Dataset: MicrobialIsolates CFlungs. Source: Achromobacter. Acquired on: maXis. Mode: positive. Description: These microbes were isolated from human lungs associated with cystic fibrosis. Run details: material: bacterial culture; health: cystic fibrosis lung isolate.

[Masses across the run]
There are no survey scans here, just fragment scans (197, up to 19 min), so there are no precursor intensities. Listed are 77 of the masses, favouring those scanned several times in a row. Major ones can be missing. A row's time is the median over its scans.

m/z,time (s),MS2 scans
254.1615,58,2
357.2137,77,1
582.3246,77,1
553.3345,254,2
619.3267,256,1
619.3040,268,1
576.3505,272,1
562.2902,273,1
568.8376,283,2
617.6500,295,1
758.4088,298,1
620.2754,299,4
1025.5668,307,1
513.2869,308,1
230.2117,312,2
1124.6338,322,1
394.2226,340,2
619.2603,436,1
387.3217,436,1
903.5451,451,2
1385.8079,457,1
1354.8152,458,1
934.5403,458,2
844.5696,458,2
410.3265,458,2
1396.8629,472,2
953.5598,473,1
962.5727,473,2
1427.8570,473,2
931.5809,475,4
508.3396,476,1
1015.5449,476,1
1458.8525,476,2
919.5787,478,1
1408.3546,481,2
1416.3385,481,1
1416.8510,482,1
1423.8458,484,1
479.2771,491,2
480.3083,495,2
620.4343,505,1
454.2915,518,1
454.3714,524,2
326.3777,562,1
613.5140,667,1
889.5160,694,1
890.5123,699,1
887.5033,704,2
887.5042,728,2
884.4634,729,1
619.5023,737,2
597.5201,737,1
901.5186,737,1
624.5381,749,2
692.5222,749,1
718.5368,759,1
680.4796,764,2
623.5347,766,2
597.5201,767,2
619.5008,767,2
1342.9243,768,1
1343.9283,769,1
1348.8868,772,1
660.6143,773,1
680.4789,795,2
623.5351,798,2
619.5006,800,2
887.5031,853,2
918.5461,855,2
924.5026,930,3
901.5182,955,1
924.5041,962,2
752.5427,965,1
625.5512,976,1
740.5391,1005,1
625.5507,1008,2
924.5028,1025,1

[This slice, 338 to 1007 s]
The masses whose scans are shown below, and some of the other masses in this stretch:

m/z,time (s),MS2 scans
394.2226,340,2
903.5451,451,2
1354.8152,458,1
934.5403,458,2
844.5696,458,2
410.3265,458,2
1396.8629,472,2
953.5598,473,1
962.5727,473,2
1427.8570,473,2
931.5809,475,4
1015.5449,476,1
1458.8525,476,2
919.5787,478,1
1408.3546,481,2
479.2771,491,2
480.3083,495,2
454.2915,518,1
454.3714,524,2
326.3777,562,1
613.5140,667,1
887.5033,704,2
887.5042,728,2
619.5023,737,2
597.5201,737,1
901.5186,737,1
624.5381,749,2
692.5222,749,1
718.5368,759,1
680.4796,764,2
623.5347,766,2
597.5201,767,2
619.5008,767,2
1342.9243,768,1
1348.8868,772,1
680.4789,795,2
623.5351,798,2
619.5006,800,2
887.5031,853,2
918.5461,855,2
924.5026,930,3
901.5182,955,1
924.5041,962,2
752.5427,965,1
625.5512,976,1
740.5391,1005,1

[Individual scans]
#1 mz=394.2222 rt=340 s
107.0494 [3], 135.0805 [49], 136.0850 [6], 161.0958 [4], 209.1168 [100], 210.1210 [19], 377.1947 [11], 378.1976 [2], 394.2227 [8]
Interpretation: C21H28O6, seen as [M+NH4]+. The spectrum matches Bisphenol A bis(2,3-dihydroxypropyl) ether, CC(C)(c1ccc(OCC(O)CO)cc1)c1ccc(OCC(O)CO)cc1 (MSI level 2). Compound class: Benzenoids > Benzene and substituted derivatives.
Peak assignments: 107.0494 = C7H7O+; 135.0805 = C9H11O+; 209.1168 = C12H17O3+ (*C(C)(C)c1ccc(OCC(O)CO)cc1); 377.1947 = C21H29O6+ (NH3 lost); 394.2227 = precursor

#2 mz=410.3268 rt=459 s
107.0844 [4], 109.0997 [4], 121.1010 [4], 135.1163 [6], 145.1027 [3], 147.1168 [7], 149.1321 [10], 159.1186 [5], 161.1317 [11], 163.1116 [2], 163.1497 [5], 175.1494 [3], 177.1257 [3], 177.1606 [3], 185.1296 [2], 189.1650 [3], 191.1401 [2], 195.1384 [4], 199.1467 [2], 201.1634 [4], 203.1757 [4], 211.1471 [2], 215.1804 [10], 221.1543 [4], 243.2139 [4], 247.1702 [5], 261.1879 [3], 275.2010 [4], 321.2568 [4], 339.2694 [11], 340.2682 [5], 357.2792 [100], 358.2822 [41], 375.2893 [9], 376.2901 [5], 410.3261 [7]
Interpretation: C24H40O4, seen as [M+NH4]+. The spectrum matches Deoxycholic acid, CC(CCC(=O)O)C1CCC2C3CCC4CC(O)CCC4(C)C3CC(O)C12C (MSI level 2). Ambiguous: ChenoDeoxyCholic acid (CC(CCC(=O)O)C1CCC2C3C(O)CC4CC(O)CCC4(C)C3CCC12C) fits too. Belongs to Lipids and lipid-like molecules > Steroids and steroid derivatives.
Peak assignments: 107.0844 = C8H11+; 109.0997 = C8H13+; 121.1010 = C9H13+; 135.1163 = C10H15+; 145.1027 = C11H13+; 147.1168 = C11H15+; 149.1321 = C11H17+; 161.1317 = C12H17+; 175.1494 = C13H19+; 189.1650 = C14H21+; 195.1384 = C12H19O2+; 201.1634 = C15H21+; 215.1804 = C16H23+; 221.1543 = C14H21O2+; 321.2568 = C24H33+; 339.2694 = C24H35O+; 357.2792 = C24H37O2+ (2 H2O + NH3 lost); 375.2893 = C24H39O3+ (H2O + NH3 lost); 410.3261 = precursor

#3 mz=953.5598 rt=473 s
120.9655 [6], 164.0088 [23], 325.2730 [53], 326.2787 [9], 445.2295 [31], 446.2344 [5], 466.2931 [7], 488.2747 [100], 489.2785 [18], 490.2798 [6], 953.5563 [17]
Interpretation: Composition C44H88N2NaO14P2+; not identified further. Confidence 0.90. Likely class: Glycerophospholipids.
Peak assignments: 164.0088 = C2H8NNaO4P+; 953.5563 = precursor

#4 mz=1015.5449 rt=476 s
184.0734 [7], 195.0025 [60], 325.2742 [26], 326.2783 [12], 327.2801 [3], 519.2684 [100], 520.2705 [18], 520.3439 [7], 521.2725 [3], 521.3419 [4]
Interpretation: A weak lead: LPG 17:1, C23H45O9P, [2M+Na]+. Another ion of the same compound would help confirm this. Confidence 0.66.
Peak assignments: 195.0025 = C3H9NaO6P+

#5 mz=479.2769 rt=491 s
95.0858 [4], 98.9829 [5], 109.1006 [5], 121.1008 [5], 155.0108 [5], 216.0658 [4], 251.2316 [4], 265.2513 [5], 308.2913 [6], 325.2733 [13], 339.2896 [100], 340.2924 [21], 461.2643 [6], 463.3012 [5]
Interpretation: Best ion formula, uncertain: C23H44O8P+. Another ion of the same compound would help confirm this. Confidence 0.61.
Peak assignments: 98.9829 = H4O4P+; 109.1006 = C8H13+; 121.1008 = C9H13+; 155.0108 = C3H8O5P+; 265.2513 = C18H33O+; 325.2733 = C20H37O3+; 339.2896 = C21H39O3+; 461.2643 = C23H42O7P+ (H2O lost)

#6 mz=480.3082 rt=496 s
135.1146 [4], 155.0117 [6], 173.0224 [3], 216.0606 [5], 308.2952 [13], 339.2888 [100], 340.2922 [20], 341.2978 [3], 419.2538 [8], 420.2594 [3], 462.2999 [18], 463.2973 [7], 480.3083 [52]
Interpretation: [M+H]+ of LPE 18:1, C23H46NO7P (rule-based lipid annotation).
Peak assignments: 308.2952 = C20H38NO+; 339.2888 = C21H39O3+; 419.2538 = C21H40O6P+ (C2H7NO lost); 462.2999 = C23H45NO6P+ (H2O lost); 480.3083 = precursor

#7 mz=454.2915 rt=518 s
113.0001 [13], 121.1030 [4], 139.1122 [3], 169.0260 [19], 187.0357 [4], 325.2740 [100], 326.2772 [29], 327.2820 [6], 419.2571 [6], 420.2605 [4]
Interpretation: A weak lead: LPA 18:1, C21H41O7P, [M+NH4]+. Confidence 0.66.
Peak assignments: 113.0001 = CH6O4P+; 169.0260 = C4H10O5P+; 325.2740 = C20H37O3+; 419.2571 = C21H40O6P+ (H2O + NH3 lost)

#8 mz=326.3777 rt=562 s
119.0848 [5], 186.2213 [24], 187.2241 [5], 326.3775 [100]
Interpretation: Didecyl-dimethylammonium, CCCCCCCCCC[N+](C)(C)CCCCCCCCCC or a close isomer (C22H48N, [M]+). Confidence 0.90. Likely class: Organonitrogen compounds.
Peak assignments: 186.2213 = C12H28N+; 326.3775 = precursor

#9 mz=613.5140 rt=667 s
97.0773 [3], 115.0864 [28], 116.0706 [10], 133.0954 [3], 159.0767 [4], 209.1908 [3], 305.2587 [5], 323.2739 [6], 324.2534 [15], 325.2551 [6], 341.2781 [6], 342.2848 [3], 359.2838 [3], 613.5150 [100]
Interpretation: Ion C35H69N2O6+, likely [M+H]+ of C35H68N2O6; structure open. Confidence 0.96. Likely class: Carboxylic acids and derivatives.
Peak assignments: 97.0773 = C5H9N2+; 115.0864 = C5H11N2O+; 116.0706 = C5H10NO2+; 133.0954 = C5H13N2O2+; 159.0767 = C6H11N2O3+; 209.1908 = C14H25O+; 305.2587 = C19H33N2O+; 323.2739 = C24H35+; 324.2534 = C19H34NO3+; 341.2781 = C19H37N2O3+; 613.5150 = precursor
Possible structures for C35H68N2O6 [M+H]+ (probability): CCCCCCCCCCCCCC(O)CC(=O)OC(CCCCCCCCCCC)CC(=O)NC(CCCN)C(=O)O (in silico) 0.20; something else 0.80

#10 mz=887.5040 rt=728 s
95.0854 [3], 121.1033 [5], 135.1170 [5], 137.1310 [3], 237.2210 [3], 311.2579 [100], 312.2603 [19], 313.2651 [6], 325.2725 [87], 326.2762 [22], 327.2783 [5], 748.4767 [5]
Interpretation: Best ion formula, uncertain: C42H81O15P2+. Confidence 0.58.
Peak assignments: 135.1170 = C10H15+; 311.2579 = C19H35O3+; 325.2725 = C20H37O3+
Possible structures for C42H80O15P2 [M+H]+ (probability): CCCCCCC=CCCCCCCCC(=O)OCC(O)COP(=O)(O)OCC(O)COP(=O)(O)OCC(O)COC(=O)CCCCCCCC=CCCCCCCC (in silico) 0.11; something else 0.89

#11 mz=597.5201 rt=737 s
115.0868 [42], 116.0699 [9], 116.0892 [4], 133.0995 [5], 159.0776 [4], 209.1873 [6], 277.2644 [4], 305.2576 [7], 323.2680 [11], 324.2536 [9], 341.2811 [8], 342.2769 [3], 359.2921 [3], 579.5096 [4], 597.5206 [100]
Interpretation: Ion C35H69N2O5+, likely [M+H]+ of C35H68N2O5; structure open. Confidence 0.99. Likely class: Carboxylic acids and derivatives.
Peak assignments: 115.0868 = C5H11N2O+; 116.0699 = C5H10NO2+; 133.0995 = C10H13+; 159.0776 = C6H11N2O3+; 277.2644 = C18H33N2+; 305.2576 = C19H33N2O+; 323.2680 = C19H35N2O2+; 324.2536 = C19H34NO3+; 341.2811 = C19H37N2O3+; 359.2921 = C19H39N2O4+; 579.5096 = C35H67N2O4+ (H2O lost); 597.5206 = precursor
Possible structures for C35H68N2O5 [M+H]+ (probability): CCCCCCCCCCCCCCCC(=O)OC(CCCCCCCCCCC)CC(=O)NC(CCCN)C(=O)O (in silico) 0.19; CCCCCCCCCCCCCCCC(=O)OC(CCCCCC)CCCCCCC(=O)NC(CCCN)C(=O)O 0.04; CCCCCCCCCCCCCCCC(=O)NCCCC(NC(=O)CC(O)CCCCCCCCCCC)C(=O)O (in silico) 0.03; something else 0.74

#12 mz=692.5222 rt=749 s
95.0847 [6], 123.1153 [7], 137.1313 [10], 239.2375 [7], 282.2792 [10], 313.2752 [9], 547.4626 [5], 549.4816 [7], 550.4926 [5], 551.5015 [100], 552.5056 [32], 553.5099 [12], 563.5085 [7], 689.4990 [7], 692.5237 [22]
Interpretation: Level 3: PE 32:0 | C37H74NO8P | [M+H]+.
Peak assignments: 95.0847 = C7H11+; 123.1153 = C9H15+; 137.1313 = C10H17+; 239.2375 = C16H31O+; 282.2792 = C18H36NO+; 313.2752 = C19H37O3+; 550.4926 = C31H69NO4P+; 551.5015 = C35H67O4+; 563.5085 = C36H67O4+; 692.5237 = precursor

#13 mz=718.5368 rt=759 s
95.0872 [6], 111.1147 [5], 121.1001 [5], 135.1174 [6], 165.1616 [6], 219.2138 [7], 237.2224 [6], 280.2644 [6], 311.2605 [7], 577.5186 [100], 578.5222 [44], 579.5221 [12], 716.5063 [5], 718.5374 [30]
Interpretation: Fragments are those of a phosphatidylethanolamine. Mass fits PE 34:1, C39H76NO8P, as [M+H]+.
Peak assignments: 121.1001 = C9H13+; 135.1174 = C10H15+; 237.2224 = C16H29O+; 280.2644 = C18H34NO+; 577.5186 = C37H69O4+; 718.5374 = precursor

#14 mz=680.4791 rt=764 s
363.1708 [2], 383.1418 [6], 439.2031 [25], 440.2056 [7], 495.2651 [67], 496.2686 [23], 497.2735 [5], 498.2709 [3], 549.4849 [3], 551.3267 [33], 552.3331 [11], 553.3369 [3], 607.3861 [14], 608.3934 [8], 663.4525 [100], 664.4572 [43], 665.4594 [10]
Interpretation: Likely Tris(2,4-di-tert-butylphenyl)phosphate, CC(C)(C)c1ccc(OP(=O)(Oc2ccc(C(C)(C)C)cc2C(C)(C)C)Oc2ccc(C(C)(C)C)cc2C(C)(C)C)c(C(C)(C)C)c1 (C42H63O4P, [M+NH4]+). Confidence 0.79. Likely class: Organic phosphoric acids and derivatives.
Peak assignments: 383.1418 = C22H24O4P+; 439.2031 = C26H32O4P+; 495.2651 = C30H40O4P+; 551.3267 = C34H48O4P+; 607.3861 = C38H56O4P+ (C4H11N lost); 663.4525 = C42H64O4P+ (NH3 lost)
Possible structures for C42H63O4P [M+NH4]+ (probability): Tris(2,4-di-tert-butylphenyl)phosphate, CC(C)(C)c1ccc(OP(=O)(Oc2ccc(C(C)(C)C)cc2C(C)(C)C)Oc2ccc(C(C)(C)C)cc2C(C)(C)C)c(C(C)(C)C)c1 0.79; something else 0.21

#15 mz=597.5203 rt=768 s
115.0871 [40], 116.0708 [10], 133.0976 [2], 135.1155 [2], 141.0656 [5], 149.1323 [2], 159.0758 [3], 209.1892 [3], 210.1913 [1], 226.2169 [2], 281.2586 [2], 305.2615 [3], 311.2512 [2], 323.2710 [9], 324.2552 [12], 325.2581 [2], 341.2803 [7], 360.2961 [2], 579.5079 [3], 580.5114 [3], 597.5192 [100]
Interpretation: Ion C35H69N2O5+, likely [M+H]+ of C35H68N2O5; structure open. Confidence 0.97. Likely class: Carboxylic acids and derivatives.
Peak assignments: 115.0871 = C5H11N2O+; 116.0708 = C5H10NO2+; 133.0976 = C5H13N2O2+; 135.1155 = C10H15+; 141.0656 = C6H9N2O2+; 149.1323 = C11H17+; 159.0758 = C6H11N2O3+; 209.1892 = C14H25O+; 226.2169 = C14H28NO+; 305.2615 = C19H33N2O+; 341.2803 = C19H37N2O3+; 579.5079 = C35H67N2O4+ (H2O lost); 597.5192 = precursor
Possible structures for C35H68N2O5 [M+H]+ (probability): CCCCCCCCCCCCCCCC(=O)OC(CCCCCCCCCCC)CC(=O)NC(CCCN)C(=O)O (in silico) 0.19; CCCCCCCCCCCCCCCC(=O)OC(CCCCCC)CCCCCCC(=O)NC(CCCN)C(=O)O 0.04; CCCCCCCCCCCCCCCC(=O)NCCCC(NC(=O)CC(O)CCCCCCCCCCC)C(=O)O (in silico) 0.03; something else 0.74

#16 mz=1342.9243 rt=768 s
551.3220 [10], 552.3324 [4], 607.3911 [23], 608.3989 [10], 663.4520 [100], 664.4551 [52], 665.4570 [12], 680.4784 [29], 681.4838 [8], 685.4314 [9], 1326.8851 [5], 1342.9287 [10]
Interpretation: Appears at about the same time as scan 14, and together they fit one molecule, C42H63O4P, as [M+NH4]+ there and [2M+NH4]+ here. That would make the ion C84H130NO8P2+.

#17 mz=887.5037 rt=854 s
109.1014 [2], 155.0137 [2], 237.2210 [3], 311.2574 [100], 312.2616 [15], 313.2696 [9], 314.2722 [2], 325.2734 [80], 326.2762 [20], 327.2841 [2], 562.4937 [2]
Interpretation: Best ion formula, uncertain: C42H81O15P2+. Confidence 0.58.
Peak assignments: 311.2574 = C19H35O3+; 325.2734 = C20H37O3+
Possible structures for C42H80O15P2 [M+H]+ (probability): CCCCCCC=CCCCCCCCC(=O)OCC(O)COP(=O)(O)OCC(O)COP(=O)(O)OCC(O)COC(=O)CCCCCCCC=CCCCCCCC (in silico) 0.11; something else 0.89

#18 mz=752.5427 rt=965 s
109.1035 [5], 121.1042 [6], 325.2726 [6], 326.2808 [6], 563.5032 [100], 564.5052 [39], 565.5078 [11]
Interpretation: phosphatidylglycerol (or its isomer BMP); PG 33:1; C39H75O10P; [M+NH4]+.
Peak assignments: 325.2726 = C20H37O3+; 563.5032 = C36H67O4+

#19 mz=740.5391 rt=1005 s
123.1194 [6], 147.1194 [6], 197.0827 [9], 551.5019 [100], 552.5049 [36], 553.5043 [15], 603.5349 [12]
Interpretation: Best ion formula, uncertain: C38H79NO10P+.
Peak assignments: 551.5019 = C35H67O4+

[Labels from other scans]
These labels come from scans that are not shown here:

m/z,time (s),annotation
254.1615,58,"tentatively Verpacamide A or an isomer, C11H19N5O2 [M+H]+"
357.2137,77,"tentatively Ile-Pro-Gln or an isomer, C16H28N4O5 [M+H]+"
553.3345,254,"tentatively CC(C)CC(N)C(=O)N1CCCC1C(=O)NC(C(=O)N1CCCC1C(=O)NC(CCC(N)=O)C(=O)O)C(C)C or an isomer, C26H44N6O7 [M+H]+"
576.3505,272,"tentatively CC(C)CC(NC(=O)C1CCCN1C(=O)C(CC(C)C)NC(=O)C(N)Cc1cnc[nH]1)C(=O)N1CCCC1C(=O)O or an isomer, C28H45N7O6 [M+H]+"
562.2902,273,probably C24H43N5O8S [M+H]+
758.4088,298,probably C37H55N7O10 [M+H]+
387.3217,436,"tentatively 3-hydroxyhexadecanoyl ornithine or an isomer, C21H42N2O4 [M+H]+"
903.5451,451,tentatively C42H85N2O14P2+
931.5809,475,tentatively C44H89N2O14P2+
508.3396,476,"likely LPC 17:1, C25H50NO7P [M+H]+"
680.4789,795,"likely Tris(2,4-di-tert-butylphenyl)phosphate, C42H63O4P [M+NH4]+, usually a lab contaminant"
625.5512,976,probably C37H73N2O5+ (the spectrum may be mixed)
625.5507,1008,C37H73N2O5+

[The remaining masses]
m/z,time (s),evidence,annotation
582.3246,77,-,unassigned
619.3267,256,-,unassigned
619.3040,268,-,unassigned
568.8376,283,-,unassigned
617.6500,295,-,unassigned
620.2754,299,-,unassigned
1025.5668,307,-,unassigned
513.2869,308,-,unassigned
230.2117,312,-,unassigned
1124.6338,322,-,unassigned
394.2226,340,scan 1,"putatively Bisphenol A bis(2,3-dihydroxypropyl) ether, C21H28O6 [M+NH4]+, usually a lab contaminant"
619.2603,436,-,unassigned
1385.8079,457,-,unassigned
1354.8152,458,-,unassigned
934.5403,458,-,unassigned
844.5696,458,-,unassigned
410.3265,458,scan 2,"putatively Deoxycholic acid or an isomer, C24H40O4 [M+NH4]+"
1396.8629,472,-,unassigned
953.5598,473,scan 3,C44H88N2NaO14P2+
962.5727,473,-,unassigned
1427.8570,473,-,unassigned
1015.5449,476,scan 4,"tentatively LPG 17:1, C23H45O9P [2M+Na]+"
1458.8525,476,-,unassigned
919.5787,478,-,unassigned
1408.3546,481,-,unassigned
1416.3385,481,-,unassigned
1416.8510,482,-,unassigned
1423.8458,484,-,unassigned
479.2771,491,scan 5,tentatively C23H44O8P+
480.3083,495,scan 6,"LPE 18:1, C23H46NO7P [M+H]+"
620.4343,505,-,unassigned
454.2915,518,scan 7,"tentatively LPA 18:1, C21H41O7P [M+NH4]+"
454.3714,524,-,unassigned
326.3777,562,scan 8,"Didecyl-dimethylammonium or an isomer, C22H48N [M]+, usually a lab contaminant"
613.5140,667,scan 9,probably C35H68N2O6 [M+H]+
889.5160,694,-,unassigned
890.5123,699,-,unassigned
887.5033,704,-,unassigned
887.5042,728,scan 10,tentatively C42H81O15P2+
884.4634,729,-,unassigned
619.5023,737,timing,probably [M+Na]+ of the molecule that gives 597.5201 (C35H68N2O5)
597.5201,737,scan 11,probably C35H68N2O5 [M+H]+
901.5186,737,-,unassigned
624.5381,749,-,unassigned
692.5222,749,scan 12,"PE 32:0, C37H74NO8P [M+H]+"
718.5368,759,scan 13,"PE 34:1, C39H76NO8P [M+H]+"
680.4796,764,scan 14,"likely Tris(2,4-di-tert-butylphenyl)phosphate, C42H63O4P [M+NH4]+, usually a lab contaminant"
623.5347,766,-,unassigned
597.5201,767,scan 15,probably C35H68N2O5 [M+H]+
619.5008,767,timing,probably [M+Na]+ of the molecule that gives 597.5201 (C35H68N2O5)
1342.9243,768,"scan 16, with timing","probably [2M+NH4]+ of the molecule that gives 680.4796 (likely Tris(2,4-di-tert-butylphenyl)phosphate), usually a lab contaminant"
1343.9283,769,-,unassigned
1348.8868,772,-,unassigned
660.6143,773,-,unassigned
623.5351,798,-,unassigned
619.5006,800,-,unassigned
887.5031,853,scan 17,tentatively C42H81O15P2+
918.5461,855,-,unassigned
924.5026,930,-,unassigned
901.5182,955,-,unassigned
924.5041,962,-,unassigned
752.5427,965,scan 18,"PG 33:1 or its isomer BMP, C39H75O10P [M+NH4]+"
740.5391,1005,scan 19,tentatively C38H79NO10P+
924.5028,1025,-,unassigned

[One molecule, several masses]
- At 737 s, 2 masses probably come from one molecule, C35H68N2O5: 597.5201 [M+H]+ and 619.5023 [M+Na]+.
- At 764 s, 2 masses probably come from one molecule, likely Tris(2,4-di-tert-butylphenyl)phosphate (C42H63O4P), usually a lab contaminant: 680.4796 [M+NH4]+ and 1342.9243 [2M+NH4]+.
- At 767 s, 2 masses probably come from one molecule, C35H68N2O5: 597.5201 [M+H]+ and 619.5008 [M+Na]+.